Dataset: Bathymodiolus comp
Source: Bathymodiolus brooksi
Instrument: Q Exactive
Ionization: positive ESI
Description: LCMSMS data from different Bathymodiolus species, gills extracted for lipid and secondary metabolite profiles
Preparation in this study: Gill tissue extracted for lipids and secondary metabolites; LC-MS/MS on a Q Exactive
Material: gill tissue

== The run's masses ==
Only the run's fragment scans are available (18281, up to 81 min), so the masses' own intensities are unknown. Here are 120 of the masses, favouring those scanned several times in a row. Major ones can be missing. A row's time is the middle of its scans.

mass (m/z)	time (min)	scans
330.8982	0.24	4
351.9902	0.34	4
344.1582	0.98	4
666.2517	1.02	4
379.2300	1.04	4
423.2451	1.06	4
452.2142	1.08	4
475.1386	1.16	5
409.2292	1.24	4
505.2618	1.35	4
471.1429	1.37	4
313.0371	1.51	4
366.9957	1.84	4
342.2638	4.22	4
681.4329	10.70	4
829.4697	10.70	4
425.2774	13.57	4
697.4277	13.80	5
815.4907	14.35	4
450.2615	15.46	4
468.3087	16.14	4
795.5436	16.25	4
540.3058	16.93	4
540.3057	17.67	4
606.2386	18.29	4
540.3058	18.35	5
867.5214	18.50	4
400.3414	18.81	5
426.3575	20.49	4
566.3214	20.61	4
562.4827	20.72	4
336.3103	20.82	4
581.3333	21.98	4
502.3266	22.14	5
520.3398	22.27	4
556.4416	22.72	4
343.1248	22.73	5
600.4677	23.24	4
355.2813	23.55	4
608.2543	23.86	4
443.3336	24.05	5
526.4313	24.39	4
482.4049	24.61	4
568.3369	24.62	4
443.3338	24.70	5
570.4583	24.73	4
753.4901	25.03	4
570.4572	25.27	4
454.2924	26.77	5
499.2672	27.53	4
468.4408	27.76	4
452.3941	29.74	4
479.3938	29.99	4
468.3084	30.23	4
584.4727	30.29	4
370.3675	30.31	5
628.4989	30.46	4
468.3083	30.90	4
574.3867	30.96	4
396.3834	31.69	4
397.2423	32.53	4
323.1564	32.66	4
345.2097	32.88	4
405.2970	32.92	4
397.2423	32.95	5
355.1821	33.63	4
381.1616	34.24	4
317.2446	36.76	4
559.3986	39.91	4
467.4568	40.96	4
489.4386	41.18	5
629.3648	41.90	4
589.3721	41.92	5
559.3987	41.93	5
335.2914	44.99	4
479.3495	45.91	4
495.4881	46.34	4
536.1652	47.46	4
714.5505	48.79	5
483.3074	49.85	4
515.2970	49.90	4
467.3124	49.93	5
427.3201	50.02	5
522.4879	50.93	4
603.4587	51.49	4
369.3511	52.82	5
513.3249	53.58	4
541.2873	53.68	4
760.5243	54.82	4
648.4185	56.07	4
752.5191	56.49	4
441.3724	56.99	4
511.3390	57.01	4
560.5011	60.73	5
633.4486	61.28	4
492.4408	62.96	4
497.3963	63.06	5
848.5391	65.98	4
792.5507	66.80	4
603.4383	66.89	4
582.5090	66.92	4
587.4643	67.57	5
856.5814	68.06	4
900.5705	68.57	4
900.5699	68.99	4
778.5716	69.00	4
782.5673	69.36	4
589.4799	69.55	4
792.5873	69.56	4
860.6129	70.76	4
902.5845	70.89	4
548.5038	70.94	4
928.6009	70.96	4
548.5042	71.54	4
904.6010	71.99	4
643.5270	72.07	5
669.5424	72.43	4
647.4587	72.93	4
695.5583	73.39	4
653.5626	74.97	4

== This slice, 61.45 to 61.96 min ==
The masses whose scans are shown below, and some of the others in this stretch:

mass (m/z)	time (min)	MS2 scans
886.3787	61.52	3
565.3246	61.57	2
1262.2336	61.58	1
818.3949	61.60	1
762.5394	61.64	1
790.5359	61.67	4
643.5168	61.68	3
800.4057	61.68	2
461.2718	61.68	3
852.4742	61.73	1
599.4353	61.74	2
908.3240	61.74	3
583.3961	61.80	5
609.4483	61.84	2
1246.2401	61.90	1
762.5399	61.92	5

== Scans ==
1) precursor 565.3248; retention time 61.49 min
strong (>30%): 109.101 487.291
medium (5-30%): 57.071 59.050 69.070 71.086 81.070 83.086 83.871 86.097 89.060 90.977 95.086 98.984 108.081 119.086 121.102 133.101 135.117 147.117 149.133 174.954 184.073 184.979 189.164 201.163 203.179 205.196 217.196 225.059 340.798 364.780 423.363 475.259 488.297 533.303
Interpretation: Fragments with one fitting formula: 149.133 C11H17+, 147.117 C11H15+, 135.117 C10H15+, 133.101 C10H13+, 121.102 C9H13+, 119.086 C9H11+, 109.101 C8H13+, 108.081 C7H10N+, 95.086 C7H11+, 89.060 C4H9O2+, 83.086 C6H11+, 81.070 C6H9+, 71.086 C5H11+, 69.070 C5H9+. Possible markers: 89.060 (polyethylene glycol unit). Candidate ion formulas, none certain: C26H50N2O9P+ 0.30. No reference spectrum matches.

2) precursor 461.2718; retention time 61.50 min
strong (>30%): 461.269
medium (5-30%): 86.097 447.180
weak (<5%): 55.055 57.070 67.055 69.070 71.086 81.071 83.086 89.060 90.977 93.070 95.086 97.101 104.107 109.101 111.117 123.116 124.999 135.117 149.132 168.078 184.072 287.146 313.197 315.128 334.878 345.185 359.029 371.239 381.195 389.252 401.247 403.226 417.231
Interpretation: Fragments with one fitting formula: 135.117 C10H15+, 109.101 C8H13+, 97.101 C7H13+, 95.086 C7H11+, 89.060 C4H9O2+, 86.097 C5H12N+, 83.086 C6H11+, 81.071 C6H9+, 71.086 C5H11+, 69.070 C5H9+, 67.055 C5H7+, 57.070 C4H9+, 55.055 C4H7+. No confident formula. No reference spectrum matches.

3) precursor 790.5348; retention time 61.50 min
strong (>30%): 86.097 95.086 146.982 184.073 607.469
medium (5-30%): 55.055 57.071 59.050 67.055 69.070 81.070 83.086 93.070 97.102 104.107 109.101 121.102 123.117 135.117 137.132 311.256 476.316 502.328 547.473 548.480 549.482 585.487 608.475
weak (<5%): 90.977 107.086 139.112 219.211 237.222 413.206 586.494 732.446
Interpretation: Ion C43H78NNaO8P+, likely [M+Na]+ of C43H78NO8P; structure open. (p = 0.89). Class: Glycerophospholipids.
Fragment ions:
- 586.494 C32H70NNaO4P+
- 585.487 C36H66NaO4+
- 502.328 C24H50NNaO6P+
- 476.316 C24H47NO6P+
- 311.256 C17H36NaO3+
- 237.222 C16H29O+
- 219.211 C16H27+
- 146.982 C2H5NaO4P+
- 137.132 C10H17+
- 135.117 C10H15+
- 123.117 C9H15+
- 121.102 C9H13+
- 109.101 C8H13+
- 104.107 C5H14NO+
- 97.102 C7H13+
- 95.086 C7H11+
- 93.070 C7H9+
- 86.097 C5H12N+
- 83.086 C6H11+
- 81.070 C6H9+
- 69.070 C5H9+
- 67.055 C5H7+
- 59.050 C3H7O+
- 57.071 C4H9+
- 55.055 C4H7+

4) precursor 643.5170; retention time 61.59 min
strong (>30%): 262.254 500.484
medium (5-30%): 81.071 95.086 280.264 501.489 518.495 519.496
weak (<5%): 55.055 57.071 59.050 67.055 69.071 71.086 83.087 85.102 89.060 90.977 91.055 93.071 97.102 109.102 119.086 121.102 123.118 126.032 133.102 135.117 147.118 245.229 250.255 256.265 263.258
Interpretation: Tentatively CCCCCCCCCC=CCCC=CC(O)C(COP(=O)(O)CCN)NC(=O)CCCCCCCCCCCCCCC or a related isomer (C36H71N2O5P, [M+H]+). (p = 0.52). Class: Sphingolipids.
Fragment ions:
- 518.495 C34H64NO2+
- 500.484 C34H62NO+
- 280.264 C18H34NO+
- 262.254 C18H32N+
- 109.102 C8H13+
- 95.086 C7H11+
- 83.087 C6H11+
- 81.071 C6H9+
- 69.071 C5H9+
- 67.055 C5H7+
Structure candidates for C36H71N2O5P [M+H]+, most likely first:
- CCCCCCCCCC=CCCC=CC(O)C(COP(=O)(O)CCN)NC(=O)CCCCCCCCCCCCCCC 0.28
- none of these 0.72

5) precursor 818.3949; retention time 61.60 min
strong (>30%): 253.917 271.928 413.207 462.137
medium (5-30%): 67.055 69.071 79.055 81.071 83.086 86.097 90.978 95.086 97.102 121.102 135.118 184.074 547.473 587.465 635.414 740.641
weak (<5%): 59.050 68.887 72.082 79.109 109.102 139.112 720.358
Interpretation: Fragments with one fitting formula: 135.118 C10H15+, 97.102 C7H13+, 95.086 C7H11+, 86.097 C5H12N+, 83.086 C6H11+. No confident formula. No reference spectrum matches.

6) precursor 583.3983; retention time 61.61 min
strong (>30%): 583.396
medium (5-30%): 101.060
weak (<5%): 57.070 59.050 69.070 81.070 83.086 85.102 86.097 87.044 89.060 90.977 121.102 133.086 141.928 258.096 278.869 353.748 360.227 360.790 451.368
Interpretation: Fragments with one fitting formula: 101.060 C5H9O2+, 89.060 C4H9O2+, 87.044 C4H7O2+, 86.097 C5H12N+, 85.102 C6H13+, 81.070 C6H9+, 69.070 C5H9+, 59.050 C3H7O+, 57.070 C4H9+. No confident formula. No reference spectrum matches.

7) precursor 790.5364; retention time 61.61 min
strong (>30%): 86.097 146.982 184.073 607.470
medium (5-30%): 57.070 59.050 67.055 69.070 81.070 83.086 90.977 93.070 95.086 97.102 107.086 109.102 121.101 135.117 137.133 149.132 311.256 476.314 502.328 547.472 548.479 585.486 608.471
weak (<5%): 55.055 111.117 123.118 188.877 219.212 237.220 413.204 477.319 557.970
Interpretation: Ion C43H78NNaO8P+, likely [M+Na]+ of C43H78NO8P; structure open. (p = 0.90). Class: Glycerophospholipids.
Fragment ions:
- 585.486 C36H66NaO4+
- 502.328 C24H50NNaO6P+
- 311.256 C17H36NaO3+
- 237.220 C14H30NaO+
- 219.212 C16H27+
- 149.132 C11H17+
- 146.982 C2H5NaO4P+
- 137.133 C10H17+
- 135.117 C10H15+
- 123.118 C9H15+
- 121.101 C9H13+
- 109.102 C8H13+
- 107.086 C8H11+
- 97.102 C7H13+
- 95.086 C7H11+
- 93.070 C7H9+
- 86.097 C5H12N+
- 83.086 C6H11+
- 81.070 C6H9+
- 69.070 C5H9+
- 67.055 C5H7+
- 59.050 C3H7O+
- 57.070 C4H9+

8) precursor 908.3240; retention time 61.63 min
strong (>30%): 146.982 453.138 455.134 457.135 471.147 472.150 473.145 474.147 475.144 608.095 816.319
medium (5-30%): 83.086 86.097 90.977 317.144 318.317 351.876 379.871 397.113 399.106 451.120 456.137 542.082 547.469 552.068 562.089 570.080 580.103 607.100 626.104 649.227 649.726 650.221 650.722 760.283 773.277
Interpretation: Fragments with one fitting formula: 86.097 C5H12N+, 83.086 C6H11+. Possible markers: 86.097 (leucine or isoleucine immonium). No confident formula. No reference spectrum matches.

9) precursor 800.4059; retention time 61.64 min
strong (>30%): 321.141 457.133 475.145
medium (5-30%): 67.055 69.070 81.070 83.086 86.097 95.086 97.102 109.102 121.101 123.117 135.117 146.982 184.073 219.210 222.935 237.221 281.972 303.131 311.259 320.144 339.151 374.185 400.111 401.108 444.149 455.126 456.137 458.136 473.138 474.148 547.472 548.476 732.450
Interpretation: Fragments with one fitting formula: 135.117 C10H15+, 123.117 C9H15+, 121.101 C9H13+, 109.102 C8H13+, 97.102 C7H13+, 95.086 C7H11+, 86.097 C5H12N+, 83.086 C6H11+, 81.070 C6H9+, 69.070 C5H9+, 67.055 C5H7+. No confident formula. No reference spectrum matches.

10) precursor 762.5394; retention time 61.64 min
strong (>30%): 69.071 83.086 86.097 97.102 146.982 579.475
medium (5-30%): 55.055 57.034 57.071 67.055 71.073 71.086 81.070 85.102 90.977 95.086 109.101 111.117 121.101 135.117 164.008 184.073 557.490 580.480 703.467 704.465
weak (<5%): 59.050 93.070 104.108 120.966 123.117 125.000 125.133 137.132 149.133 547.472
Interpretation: Ion C42H78NNaO7P+, likely [M+Na]+ of C42H78NO7P; structure open. (p = 0.85). Class: Glycerophospholipids.
Fragment ions:
- 704.465 C38H68NNaO7P+
- 703.467 C39H69NaO7P+
- 164.008 C2H8NNaO4P+
- 146.982 C2H5NaO4P+
- 135.117 C10H15+
- 121.101 C9H13+
- 111.117 C8H15+
- 109.101 C8H13+
- 97.102 C7H13+
- 95.086 C7H11+
- 86.097 C5H12N+
- 85.102 C6H13+
- 83.086 C6H11+
- 81.070 C6H9+
- 71.086 C5H11+
- 69.071 C5H9+
- 67.055 C5H7+
- 57.071 C4H9+
- 57.034 C3H5O+
- 55.055 C4H7+

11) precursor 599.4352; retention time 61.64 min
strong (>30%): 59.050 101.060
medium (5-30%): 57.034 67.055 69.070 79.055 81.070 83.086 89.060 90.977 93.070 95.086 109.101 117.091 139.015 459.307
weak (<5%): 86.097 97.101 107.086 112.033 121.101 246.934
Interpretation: Tentatively CC(O)COC(C)COC(C)COC(C)COC(C)COCC(C)OCC(C)OCC(C)OCC(C)OCC(C)O or a related isomer (C30H62O11, [M+H]+). (p = 0.52). Class: Organooxygen compounds.
Fragment ions:
- 121.101 C9H13+
- 117.091 C6H13O2+
- 109.101 C8H13+
- 107.086 C8H11+
- 101.060 C5H9O2+
- 95.086 C7H11+
- 93.070 C7H9+
- 89.060 C4H9O2+
- 83.086 C6H11+
- 81.070 C6H9+
- 79.055 C6H7+
- 69.070 C5H9+
- 67.055 C5H7+
- 59.050 C3H7O+
- 57.034 C3H5O+

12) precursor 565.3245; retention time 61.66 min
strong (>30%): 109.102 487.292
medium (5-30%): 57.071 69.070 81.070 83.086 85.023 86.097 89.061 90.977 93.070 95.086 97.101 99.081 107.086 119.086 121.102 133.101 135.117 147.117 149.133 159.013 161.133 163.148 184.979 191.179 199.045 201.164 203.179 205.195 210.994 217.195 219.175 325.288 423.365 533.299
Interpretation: Fragments with one fitting formula: 161.133 C12H17+, 149.133 C11H17+, 147.117 C11H15+, 135.117 C10H15+, 133.101 C10H13+, 121.102 C9H13+, 119.086 C9H11+, 109.102 C8H13+, 107.086 C8H11+, 99.081 C6H11O+, 97.101 C7H13+, 95.086 C7H11+, 93.070 C7H9+, 86.097 C5H12N+, 83.086 C6H11+, 81.070 C6H9+, 69.070 C5H9+, 57.071 C4H9+. Candidate ion formulas, none certain: C26H50N2O9P+ 0.33. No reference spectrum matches.

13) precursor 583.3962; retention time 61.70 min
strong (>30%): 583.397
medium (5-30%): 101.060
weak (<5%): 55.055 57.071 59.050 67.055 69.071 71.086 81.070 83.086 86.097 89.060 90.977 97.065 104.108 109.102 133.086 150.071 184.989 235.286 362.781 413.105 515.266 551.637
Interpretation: Fragments with one fitting formula: 133.086 C6H13O3+, 101.060 C5H9O2+, 97.065 C6H9O+, 89.060 C4H9O2+, 86.097 C5H12N+, 83.086 C6H11+, 81.070 C6H9+, 71.086 C5H11+, 69.071 C5H9+, 59.050 C3H7O+. No confident formula. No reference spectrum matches.

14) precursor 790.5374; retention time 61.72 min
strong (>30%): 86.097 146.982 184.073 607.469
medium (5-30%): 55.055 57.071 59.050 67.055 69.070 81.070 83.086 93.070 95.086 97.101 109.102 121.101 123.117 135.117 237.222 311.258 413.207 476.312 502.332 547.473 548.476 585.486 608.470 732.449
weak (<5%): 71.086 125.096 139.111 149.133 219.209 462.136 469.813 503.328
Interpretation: Ion C43H78NNaO8P+, likely [M+Na]+ of C43H78NO8P; structure open. (p = 0.90). Class: Glycerophospholipids.
Fragment ions:
- 585.486 C36H66NaO4+
- 502.332 C26H49NO6P+
- 476.312 C22H48NNaO6P+
- 413.207 C19H35NaO6P+
- 237.222 C16H29O+
- 146.982 C2H5NaO4P+
- 139.111 C9H15O+
- 135.117 C10H15+
- 125.096 C8H13O+
- 123.117 C9H15+
- 121.101 C9H13+
- 109.102 C8H13+
- 97.101 C7H13+
- 95.086 C7H11+
- 93.070 C7H9+
- 86.097 C5H12N+
- 83.086 C6H11+
- 81.070 C6H9+
- 71.086 C5H11+
- 69.070 C5H9+
- 67.055 C5H7+
- 59.050 C3H7O+
- 57.071 C4H9+
- 55.055 C4H7+

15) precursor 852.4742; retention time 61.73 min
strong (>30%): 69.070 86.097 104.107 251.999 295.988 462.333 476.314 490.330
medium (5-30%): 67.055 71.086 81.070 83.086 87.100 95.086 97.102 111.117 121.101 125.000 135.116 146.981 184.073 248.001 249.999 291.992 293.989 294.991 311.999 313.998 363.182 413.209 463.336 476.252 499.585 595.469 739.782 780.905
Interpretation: Fragments with one fitting formula: 121.101 C9H13+, 111.117 C8H15+, 104.107 C5H14NO+, 97.102 C7H13+, 95.086 C7H11+, 86.097 C5H12N+, 83.086 C6H11+, 81.070 C6H9+, 71.086 C5H11+, 69.070 C5H9+. Possible markers: 104.107 (choline). No confident formula. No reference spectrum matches.

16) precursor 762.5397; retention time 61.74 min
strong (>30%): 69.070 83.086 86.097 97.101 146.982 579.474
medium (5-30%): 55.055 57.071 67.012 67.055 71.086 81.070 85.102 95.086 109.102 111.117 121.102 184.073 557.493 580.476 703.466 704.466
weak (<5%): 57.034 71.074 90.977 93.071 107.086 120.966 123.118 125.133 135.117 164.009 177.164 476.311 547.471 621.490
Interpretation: Ion C42H78NNaO7P+, likely [M+Na]+ of C42H78NO7P; structure open. (p = 0.85). Class: Glycerophospholipids.
Fragment ions:
- 704.466 C38H68NNaO7P+
- 146.982 C2H5NaO4P+
- 123.118 C9H15+
- 121.102 C9H13+
- 111.117 C8H15+
- 109.102 C8H13+
- 107.086 C8H11+
- 97.101 C7H13+
- 95.086 C7H11+
- 93.071 C7H9+
- 86.097 C5H12N+
- 85.102 C6H13+
- 83.086 C6H11+
- 81.070 C6H9+
- 71.086 C5H11+
- 69.070 C5H9+
- 67.055 C5H7+
- 57.071 C4H9+
- 57.034 C3H5O+
- 55.055 C4H7+

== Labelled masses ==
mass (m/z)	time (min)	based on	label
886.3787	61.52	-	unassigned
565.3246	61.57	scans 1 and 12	unassigned
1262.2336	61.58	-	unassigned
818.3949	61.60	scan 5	unassigned
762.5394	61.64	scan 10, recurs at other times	probably C42H78NO7P [M+Na]+ (perhaps background, or a peak's tail)
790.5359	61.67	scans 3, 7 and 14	probably C43H78NO8P [M+Na]+
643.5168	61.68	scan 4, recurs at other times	tentatively CCCCCCCCCC=CCCC=CC(O)C(COP(=O)(O)CCN)NC(=O)CCCCCCCCCCCCCCC or an isomer, C36H71N2O5P [M+H]+ (perhaps background, or a peak's tail)
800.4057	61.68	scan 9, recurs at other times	unassigned (perhaps background, or a peak's tail)
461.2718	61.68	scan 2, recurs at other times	unassigned (perhaps background, or a peak's tail)
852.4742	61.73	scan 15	unassigned
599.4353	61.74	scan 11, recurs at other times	tentatively CC(O)COC(C)COC(C)COC(C)COC(C)COCC(C)OCC(C)OCC(C)OCC(C)OCC(C)O or an isomer, C30H62O11 [M+H]+, usually a lab contaminant (perhaps background, or a peak's tail)
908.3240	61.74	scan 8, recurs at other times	unassigned (perhaps background, or a peak's tail)
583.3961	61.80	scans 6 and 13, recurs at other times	unassigned (perhaps background, or a peak's tail)
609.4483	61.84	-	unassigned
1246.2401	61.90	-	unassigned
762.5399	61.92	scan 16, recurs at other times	probably C42H78NO7P [M+Na]+ (perhaps background, or a peak's tail)